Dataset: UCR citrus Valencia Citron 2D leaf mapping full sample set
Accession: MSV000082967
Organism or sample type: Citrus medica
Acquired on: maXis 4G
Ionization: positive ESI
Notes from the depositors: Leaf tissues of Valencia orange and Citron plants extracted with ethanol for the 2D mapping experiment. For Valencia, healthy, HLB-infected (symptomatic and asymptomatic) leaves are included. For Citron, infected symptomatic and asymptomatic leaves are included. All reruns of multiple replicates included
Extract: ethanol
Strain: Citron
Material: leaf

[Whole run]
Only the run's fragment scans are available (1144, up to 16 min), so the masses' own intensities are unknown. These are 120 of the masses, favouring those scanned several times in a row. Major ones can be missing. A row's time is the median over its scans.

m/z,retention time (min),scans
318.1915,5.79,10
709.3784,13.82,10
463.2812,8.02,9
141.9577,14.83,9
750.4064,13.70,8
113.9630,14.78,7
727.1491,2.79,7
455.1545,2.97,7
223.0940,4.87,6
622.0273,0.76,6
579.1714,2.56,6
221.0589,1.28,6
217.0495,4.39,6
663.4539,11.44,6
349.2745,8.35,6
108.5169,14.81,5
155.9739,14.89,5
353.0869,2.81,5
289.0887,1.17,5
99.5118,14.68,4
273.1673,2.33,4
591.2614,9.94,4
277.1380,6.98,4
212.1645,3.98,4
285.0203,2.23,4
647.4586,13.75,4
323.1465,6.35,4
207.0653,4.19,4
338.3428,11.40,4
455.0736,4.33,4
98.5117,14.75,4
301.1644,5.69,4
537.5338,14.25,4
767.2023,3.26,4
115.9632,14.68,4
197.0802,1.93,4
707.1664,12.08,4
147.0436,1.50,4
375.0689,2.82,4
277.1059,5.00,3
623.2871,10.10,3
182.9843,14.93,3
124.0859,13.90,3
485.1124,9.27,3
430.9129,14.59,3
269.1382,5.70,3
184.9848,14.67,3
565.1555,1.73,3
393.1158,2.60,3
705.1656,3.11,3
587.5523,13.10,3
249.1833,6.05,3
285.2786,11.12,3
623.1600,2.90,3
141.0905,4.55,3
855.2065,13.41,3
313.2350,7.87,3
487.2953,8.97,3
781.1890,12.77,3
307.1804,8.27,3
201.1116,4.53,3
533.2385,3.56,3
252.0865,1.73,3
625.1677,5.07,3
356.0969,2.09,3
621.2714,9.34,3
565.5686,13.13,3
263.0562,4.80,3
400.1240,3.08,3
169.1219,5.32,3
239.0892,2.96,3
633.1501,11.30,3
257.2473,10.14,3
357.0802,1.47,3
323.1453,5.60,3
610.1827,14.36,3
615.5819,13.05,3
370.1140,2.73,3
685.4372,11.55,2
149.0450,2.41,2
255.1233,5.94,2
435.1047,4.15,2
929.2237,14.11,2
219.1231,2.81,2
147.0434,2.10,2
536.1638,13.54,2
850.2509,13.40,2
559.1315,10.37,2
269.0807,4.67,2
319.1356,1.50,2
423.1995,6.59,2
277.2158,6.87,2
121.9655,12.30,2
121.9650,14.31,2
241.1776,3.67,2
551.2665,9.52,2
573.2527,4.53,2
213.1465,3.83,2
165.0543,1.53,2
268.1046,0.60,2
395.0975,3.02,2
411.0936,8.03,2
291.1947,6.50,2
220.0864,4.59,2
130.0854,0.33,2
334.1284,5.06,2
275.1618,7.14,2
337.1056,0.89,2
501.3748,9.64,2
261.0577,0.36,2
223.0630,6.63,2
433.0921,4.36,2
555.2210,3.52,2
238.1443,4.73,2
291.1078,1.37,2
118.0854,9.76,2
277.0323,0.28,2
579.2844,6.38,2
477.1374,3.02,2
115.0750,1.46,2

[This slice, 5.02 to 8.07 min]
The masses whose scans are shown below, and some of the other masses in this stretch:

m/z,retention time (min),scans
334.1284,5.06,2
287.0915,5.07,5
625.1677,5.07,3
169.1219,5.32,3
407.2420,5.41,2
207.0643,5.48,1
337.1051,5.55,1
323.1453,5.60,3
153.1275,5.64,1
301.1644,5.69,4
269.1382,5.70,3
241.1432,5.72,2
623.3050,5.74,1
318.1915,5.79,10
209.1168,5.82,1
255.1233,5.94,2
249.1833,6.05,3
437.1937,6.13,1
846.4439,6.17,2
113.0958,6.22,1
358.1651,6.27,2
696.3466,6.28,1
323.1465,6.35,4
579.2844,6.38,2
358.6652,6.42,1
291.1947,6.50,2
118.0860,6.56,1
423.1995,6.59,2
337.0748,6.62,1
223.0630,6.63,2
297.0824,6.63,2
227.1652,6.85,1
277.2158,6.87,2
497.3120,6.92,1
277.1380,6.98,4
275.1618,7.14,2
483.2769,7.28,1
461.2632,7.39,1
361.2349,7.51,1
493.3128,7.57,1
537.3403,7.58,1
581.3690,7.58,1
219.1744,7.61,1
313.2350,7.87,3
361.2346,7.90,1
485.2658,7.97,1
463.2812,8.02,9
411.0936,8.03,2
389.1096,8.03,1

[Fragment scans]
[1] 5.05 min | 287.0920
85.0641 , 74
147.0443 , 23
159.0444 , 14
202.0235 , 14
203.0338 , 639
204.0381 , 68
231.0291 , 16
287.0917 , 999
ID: Likely Oxypeucedanin, CC1(C)OC1COc1c2ccoc2cc2oc(=O)ccc12 (C16H14O5, [M+H]+).
Ranked candidates for C16H14O5 [M+H]+:
Oxypeucedanin, CC1(C)OC1COc1c2ccoc2cc2oc(=O)ccc12: 86%
Pabulenol, C=C(C)C(O)COc1c2ccoc2cc2oc(=O)ccc12: 3%
something else: 11%
Peak formulas, by exact mass:
85.0641 C5H9O+
203.0338 C11H7O4+ (C5H8O lost)
287.0917 precursor

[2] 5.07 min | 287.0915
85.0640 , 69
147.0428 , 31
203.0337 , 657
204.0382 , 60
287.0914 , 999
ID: Likely Oxypeucedanin, CC1(C)OC1COc1c2ccoc2cc2oc(=O)ccc12 (C16H14O5, [M+H]+). Class: Coumarins and derivatives.
Ranked candidates for C16H14O5 [M+H]+:
Oxypeucedanin, CC1(C)OC1COc1c2ccoc2cc2oc(=O)ccc12: 86%
Pabulenol, C=C(C)C(O)COc1c2ccoc2cc2oc(=O)ccc12: 3%
something else: 11%
Peak formulas, by exact mass:
85.0640 C5H9O+
147.0428 C9H7O2+
203.0337 C11H7O4+ (C5H8O lost)
287.0914 precursor

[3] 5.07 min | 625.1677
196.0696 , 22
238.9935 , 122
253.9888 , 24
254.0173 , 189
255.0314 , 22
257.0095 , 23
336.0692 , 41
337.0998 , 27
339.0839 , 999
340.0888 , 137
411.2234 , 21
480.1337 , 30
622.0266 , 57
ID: Tentative composition C33H30NaO11+.
Ranked candidates for C33H30O11 [M+Na]+:
COc1c2c(c(OCC3OC3(C)C)c3occc13)OC1(C=C2)OC(COc2c3ccoc3cc3oc(=O)ccc23)C(C)(C)O1: 12%
C=C(C)C(COc1c2occc2c(OC)c2ccc(=O)oc12)OC(C)(C)C(O)COc1c2ccoc2cc2oc(=O)ccc12: 7%
COc1c2ccoc2c(OCC2OC3(C=Cc4cc5ccoc5c(OCC5OC5(C)C)c4O3)OC2(C)C)c2oc(=O)ccc12 (in silico): 3%
something else: 78%

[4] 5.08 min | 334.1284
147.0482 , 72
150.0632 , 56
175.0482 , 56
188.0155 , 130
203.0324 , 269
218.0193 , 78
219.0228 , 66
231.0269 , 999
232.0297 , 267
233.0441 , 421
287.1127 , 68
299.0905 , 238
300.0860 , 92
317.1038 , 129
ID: Likely Byakangelicol, COc1c2ccoc2c(OCC2OC2(C)C)c2oc(=O)ccc12 or a close isomer (C17H16O6, [M+NH4]+). Class: Coumarins and derivatives.
Ranked candidates for C17H16O6 [M+NH4]+:
Byakangelicol, COc1c2ccoc2c(OCC2OC2(C)C)c2oc(=O)ccc12: 40%
Isobyakangelicol, COc1c2ccoc2c(OCC(=O)C(C)C)c2oc(=O)ccc12: 19%
Apaensin, C=C(C)C(O)COc1c2ccoc2c(OC)c2oc(=O)ccc12: 11%
something else: 30%
Peak formulas, by exact mass:
203.0324 C11H7O4+
231.0269 C12H7O5+
233.0441 C12H9O5+
299.0905 C17H15O5+ (H2O + NH3 lost)
300.0860 C16H14NO5+

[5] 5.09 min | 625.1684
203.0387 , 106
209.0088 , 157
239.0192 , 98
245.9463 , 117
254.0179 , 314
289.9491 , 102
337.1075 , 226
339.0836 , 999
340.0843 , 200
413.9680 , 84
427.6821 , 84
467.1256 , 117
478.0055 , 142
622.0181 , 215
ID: Tentative composition C33H30NaO11+. A better scan would help confirm this.
Ranked candidates for C33H30O11 [M+Na]+:
COc1c2c(c(OCC3OC3(C)C)c3occc13)OC1(C=C2)OC(COc2c3ccoc3cc3oc(=O)ccc23)C(C)(C)O1: 8%
C=C(C)C(COc1c2occc2c(OC)c2ccc(=O)oc12)OC(C)(C)C(O)COc1c2ccoc2cc2oc(=O)ccc12: 4%
something else: 88%
Peak formulas, by exact mass:
209.0088 C9H5O6+
239.0192 C10H7O7+

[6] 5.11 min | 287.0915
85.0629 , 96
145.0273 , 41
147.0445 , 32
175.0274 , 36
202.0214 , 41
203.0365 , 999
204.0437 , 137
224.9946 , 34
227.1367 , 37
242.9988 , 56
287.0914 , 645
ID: The ion is C16H15O5+. A better scan would help confirm this. Much of the strong signal is not assigned to this ion.

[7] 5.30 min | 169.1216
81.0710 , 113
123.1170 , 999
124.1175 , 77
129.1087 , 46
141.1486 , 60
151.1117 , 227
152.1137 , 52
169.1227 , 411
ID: The ion is C10H17O2+. A better scan would help confirm this.
Peak formulas, by exact mass:
81.0710 C6H9+ (C4H8O2 lost)
123.1170 C9H15+ (CH2O2 lost)
151.1117 C10H15O+ (H2O lost)
169.1227 precursor

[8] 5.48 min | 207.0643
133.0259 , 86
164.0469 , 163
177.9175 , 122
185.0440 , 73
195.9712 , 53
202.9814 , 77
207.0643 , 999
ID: Tentative composition C11H11O4+. A better scan would help confirm this.

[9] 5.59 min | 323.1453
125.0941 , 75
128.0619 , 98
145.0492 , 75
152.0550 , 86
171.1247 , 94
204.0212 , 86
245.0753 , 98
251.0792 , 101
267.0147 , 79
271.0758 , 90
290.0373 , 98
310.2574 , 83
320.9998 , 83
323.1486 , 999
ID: Tentative composition C15H24NaO6+. Another ion of the same compound would help confirm this.

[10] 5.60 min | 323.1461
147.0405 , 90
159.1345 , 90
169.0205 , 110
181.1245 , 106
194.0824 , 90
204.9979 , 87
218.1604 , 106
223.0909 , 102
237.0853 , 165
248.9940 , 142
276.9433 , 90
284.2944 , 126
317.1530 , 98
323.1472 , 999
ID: Tentative composition C15H24NaO6+. Another ion of the same compound would help confirm this.

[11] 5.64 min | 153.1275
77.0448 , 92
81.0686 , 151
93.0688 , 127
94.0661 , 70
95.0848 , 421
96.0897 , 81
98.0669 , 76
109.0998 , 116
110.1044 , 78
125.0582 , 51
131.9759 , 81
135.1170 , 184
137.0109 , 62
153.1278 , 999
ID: C10H17O+; most likely C10H16O as [M+H]+. No structure assigned.
Ranked candidates for C10H16O [M+H]+:
Perillyl alcohol, C=C(C)C1CC=C(CO)CC1: 22%
Fenchone, CC12CCC(C1)C(C)(C)C2=O: 8%
something else: 70%
Peak formulas, by exact mass:
81.0686 C6H9+ (C4H8O lost)
93.0688 C7H9+ (C3H8O lost)
95.0848 C7H11+ (C3H6O lost)
109.0998 C8H13+ (C2H4O lost)
135.1170 C10H15+ (H2O lost)
153.1278 precursor

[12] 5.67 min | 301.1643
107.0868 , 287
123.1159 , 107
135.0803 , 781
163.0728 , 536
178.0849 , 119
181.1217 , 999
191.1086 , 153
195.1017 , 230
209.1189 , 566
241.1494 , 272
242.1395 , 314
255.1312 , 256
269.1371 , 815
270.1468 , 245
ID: Tentative composition C15H25O6+. Another ion of the same compound would help confirm this.
Peak formulas, by exact mass:
123.1159 C9H15+
135.0803 C9H11O+
181.1217 C11H17O2+
195.1017 C11H15O3+
269.1371 C14H21O5+ (CH4O lost)

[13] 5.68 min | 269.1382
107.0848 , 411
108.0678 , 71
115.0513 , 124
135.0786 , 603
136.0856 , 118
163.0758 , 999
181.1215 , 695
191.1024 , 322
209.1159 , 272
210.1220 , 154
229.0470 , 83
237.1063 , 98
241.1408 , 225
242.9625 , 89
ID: C14H21O5+; most likely C14H20O5 as [M+H]+. No structure assigned. A better scan would help confirm this.
Peak formulas, by exact mass:
107.0848 C8H11+
163.0758 C10H11O2+
181.1215 C11H17O2+ (C3H4O3 lost)
209.1159 C12H17O3+ (C2H4O2 lost)
241.1408 C13H21O4+ (CO lost)

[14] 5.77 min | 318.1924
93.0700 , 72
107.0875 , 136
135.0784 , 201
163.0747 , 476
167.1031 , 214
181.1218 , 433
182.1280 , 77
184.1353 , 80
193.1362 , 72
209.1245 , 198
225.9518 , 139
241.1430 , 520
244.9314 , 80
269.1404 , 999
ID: The ion is C15H28NO6+. A better scan would help confirm this.

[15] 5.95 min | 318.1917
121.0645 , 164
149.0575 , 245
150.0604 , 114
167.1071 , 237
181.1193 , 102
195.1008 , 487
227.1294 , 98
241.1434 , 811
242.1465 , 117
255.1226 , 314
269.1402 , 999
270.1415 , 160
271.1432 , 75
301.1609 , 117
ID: The ion is C15H28NO6+. A better scan would help confirm this.

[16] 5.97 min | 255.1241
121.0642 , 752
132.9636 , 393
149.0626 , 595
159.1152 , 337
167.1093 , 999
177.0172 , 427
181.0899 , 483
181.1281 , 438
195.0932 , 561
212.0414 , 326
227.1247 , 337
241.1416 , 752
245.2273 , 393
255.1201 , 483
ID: Tentative composition C13H19O5+. A better scan would help confirm this. Much of the strong signal is not assigned to this ion.

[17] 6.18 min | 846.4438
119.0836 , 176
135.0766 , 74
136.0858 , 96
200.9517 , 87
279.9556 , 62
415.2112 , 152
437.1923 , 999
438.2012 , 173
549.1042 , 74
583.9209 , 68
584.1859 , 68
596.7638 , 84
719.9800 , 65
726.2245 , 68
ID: Tentatively Dimethyldibenzylidene sorbitol, Cc1ccc(C2OC3COC(c4ccc(C)c(C)c4)OC3C(C(O)CO)O2)cc1C or a related isomer (C24H30O6, [2M+NH4]+). Another ion of the same compound would help confirm this.
Peak formulas, by exact mass:
415.2112 C24H31O6+
549.1042 C28H21O12+

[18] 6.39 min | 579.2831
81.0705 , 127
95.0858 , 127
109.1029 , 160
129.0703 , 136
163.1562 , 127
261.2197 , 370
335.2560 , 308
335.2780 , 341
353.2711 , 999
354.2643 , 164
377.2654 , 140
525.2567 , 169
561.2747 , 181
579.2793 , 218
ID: Tentative composition C27H47O11S+.

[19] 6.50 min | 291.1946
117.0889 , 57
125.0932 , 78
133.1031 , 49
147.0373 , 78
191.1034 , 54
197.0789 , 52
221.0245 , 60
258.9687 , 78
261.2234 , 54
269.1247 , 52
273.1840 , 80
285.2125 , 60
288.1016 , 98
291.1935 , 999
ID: Tentative composition C18H27O3+. A better scan would help confirm this.

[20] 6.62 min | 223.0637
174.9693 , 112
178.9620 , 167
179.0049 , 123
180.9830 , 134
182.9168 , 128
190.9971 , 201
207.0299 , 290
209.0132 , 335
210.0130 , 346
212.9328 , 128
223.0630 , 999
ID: Reads as siloxane background ion. A better scan would help confirm this.

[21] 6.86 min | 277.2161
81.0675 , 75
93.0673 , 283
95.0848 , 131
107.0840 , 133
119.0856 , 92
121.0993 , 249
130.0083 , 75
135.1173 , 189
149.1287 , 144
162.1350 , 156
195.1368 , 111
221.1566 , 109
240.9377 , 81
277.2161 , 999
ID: The ion is C18H29O2+.

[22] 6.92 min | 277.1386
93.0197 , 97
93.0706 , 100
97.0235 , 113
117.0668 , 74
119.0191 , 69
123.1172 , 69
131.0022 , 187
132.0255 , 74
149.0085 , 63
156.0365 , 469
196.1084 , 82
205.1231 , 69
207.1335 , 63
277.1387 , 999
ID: No confident match or formula.

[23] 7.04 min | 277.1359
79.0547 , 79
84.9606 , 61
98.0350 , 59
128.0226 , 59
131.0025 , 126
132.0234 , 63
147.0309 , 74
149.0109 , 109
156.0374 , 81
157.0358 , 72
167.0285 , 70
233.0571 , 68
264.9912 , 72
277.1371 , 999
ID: Unknown.

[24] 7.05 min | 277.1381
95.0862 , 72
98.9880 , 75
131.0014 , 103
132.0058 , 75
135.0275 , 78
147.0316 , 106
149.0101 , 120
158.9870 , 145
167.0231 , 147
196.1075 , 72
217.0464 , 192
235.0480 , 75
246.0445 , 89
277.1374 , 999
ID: Unassigned.

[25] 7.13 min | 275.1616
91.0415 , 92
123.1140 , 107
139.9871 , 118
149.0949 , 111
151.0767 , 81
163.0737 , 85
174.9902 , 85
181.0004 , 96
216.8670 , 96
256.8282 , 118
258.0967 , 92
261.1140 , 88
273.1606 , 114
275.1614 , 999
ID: The ion is C15H24NaO3+. Another ion of the same compound would help confirm this.

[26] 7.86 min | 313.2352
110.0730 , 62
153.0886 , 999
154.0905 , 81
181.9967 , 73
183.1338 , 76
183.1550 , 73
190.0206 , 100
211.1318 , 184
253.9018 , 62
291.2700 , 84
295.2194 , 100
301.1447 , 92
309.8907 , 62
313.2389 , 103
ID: Tentative composition C18H33O4+. A better scan would help confirm this. Much of the strong signal is not assigned to this ion.

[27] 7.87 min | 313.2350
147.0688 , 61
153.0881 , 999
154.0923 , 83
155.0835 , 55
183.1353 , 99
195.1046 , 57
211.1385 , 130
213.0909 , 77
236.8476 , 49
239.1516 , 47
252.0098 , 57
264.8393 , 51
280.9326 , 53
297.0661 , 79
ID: Tentative composition C18H33O4+. A better scan would help confirm this. Much of the strong signal is not assigned to this ion.

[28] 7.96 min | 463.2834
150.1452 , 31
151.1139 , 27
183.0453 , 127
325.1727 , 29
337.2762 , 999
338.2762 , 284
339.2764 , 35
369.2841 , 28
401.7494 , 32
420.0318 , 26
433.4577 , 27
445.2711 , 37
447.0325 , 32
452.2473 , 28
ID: Tentative composition C23H44O7P+. A better scan would help confirm this.

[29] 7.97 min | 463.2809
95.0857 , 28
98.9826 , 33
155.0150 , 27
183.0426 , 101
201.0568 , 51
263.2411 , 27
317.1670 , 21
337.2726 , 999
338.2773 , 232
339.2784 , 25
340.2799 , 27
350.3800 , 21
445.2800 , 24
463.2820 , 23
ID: Tentatively CCCCCC=CCC=CCCCCCCCC(=O)OCC(O)COP(=O)(O)OCC or a related isomer (C23H43O7P, [M+H]+). A better scan would help confirm this.
Peak formulas, by exact mass:
337.2726 C21H37O3+
463.2820 precursor

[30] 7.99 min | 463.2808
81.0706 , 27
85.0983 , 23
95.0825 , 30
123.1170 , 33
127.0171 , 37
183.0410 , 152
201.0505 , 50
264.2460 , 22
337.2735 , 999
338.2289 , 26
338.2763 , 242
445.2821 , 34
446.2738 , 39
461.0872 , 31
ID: Tentatively CCCCCC=CCC=CCCCCCCCC(=O)OCC(O)COP(=O)(O)OCC or a related isomer (C23H43O7P, [M+H]+). Class: Glycerophospholipids.
Ranked candidates for C23H43O7P [M+H]+:
CCCCCC=CCC=CCCCCCCCC(=O)OCC(O)COP(=O)(O)OCC: 41%
CCCCCC=CCC=CCCCCCCCC(=O)OC(CO)COP(=O)(O)OCC (in silico): 5%
something else: 54%
Peak formulas, by exact mass:
183.0410 C5H12O5P+
201.0505 C5H14O6P+
337.2735 C21H37O3+

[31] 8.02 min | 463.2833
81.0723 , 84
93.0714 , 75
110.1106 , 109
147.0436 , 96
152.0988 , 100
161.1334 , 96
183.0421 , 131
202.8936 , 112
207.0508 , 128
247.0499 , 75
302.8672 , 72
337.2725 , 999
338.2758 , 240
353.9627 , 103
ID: Likely CCCCCC=CCC=CCCCCCCCC(=O)OCC(O)COP(=O)(O)OCC or a close isomer (C23H43O7P, [M+H]+).
Peak formulas, by exact mass:
147.0436 C9H7O2+
161.1334 C12H17+
337.2725 C21H37O3+

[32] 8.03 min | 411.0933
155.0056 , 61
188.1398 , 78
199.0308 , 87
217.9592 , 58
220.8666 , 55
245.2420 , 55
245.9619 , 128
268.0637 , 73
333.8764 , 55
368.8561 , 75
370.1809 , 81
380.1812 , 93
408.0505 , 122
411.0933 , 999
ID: Tentative composition C22H16N2NaO5+. A better scan would help confirm this.

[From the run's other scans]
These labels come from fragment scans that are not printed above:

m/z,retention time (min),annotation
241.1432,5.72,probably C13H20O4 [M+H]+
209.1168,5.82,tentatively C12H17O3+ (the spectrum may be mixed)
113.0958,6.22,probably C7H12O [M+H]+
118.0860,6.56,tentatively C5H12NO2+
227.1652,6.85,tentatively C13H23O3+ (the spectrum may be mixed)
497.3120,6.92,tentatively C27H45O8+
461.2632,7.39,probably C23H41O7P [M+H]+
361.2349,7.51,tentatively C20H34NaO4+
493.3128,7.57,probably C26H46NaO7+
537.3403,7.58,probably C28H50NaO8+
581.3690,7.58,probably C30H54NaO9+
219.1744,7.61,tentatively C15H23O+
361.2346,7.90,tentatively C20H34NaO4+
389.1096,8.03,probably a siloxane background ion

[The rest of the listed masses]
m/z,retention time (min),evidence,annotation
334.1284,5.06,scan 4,"likely Byakangelicol or an isomer, C17H16O6 [M+NH4]+"
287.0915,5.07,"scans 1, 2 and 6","likely Oxypeucedanin, C16H14O5 [M+H]+"
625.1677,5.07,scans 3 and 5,tentatively C33H30NaO11+
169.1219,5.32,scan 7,probably C10H17O2+
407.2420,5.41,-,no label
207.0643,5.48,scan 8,tentatively C11H11O4+
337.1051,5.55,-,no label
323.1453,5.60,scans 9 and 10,tentatively C15H24NaO6+
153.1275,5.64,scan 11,probably C10H16O [M+H]+
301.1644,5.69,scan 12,tentatively C15H25O6+
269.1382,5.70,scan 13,probably C14H20O5 [M+H]+
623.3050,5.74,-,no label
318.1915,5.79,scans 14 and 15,probably C15H28NO6+
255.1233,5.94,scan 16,tentatively C13H19O5+ (the spectrum may be mixed)
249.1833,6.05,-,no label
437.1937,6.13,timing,probably [M+Na]+ of the molecule that gives 846.4439 (tentatively Dimethyldibenzylidene sorbitol or an isomer)
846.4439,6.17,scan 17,"tentatively Dimethyldibenzylidene sorbitol or an isomer, C24H30O6 [2M+NH4]+"
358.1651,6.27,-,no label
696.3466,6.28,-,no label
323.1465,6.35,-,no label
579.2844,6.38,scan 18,tentatively C27H47O11S+
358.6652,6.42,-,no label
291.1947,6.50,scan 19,tentatively C18H27O3+
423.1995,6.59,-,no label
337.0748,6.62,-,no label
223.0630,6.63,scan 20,probably a siloxane background ion
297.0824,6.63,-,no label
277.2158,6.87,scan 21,probably C18H29O2+
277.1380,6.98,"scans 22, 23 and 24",no label
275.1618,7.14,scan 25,probably C15H24NaO3+
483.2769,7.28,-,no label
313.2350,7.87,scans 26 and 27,tentatively C18H33O4+ (the spectrum may be mixed)
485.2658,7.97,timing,probably [M+Na]+ of the molecule that gives 463.2812 (likely CCCCCC=CCC=CCCCCCCCC(=O)OCC(O)COP(=O)(O)OCC or an isomer)
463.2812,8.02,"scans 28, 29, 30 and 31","likely CCCCCC=CCC=CCCCCCCCC(=O)OCC(O)COP(=O)(O)OCC or an isomer, C23H43O7P [M+H]+"
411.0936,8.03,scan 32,tentatively C22H16N2NaO5+

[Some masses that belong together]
- At 6.17 min, 2 masses probably come from one molecule, tentatively Dimethyldibenzylidene sorbitol or an isomer (C24H30O6): 846.4439 [2M+NH4]+ and 437.1937 [M+Na]+.
- At 8.02 min, 2 masses probably come from one molecule, likely CCCCCC=CCC=CCCCCCCCC(=O)OCC(O)COP(=O)(O)OCC or an isomer (C23H43O7P): 463.2812 [M+H]+ and 485.2658 [M+Na]+.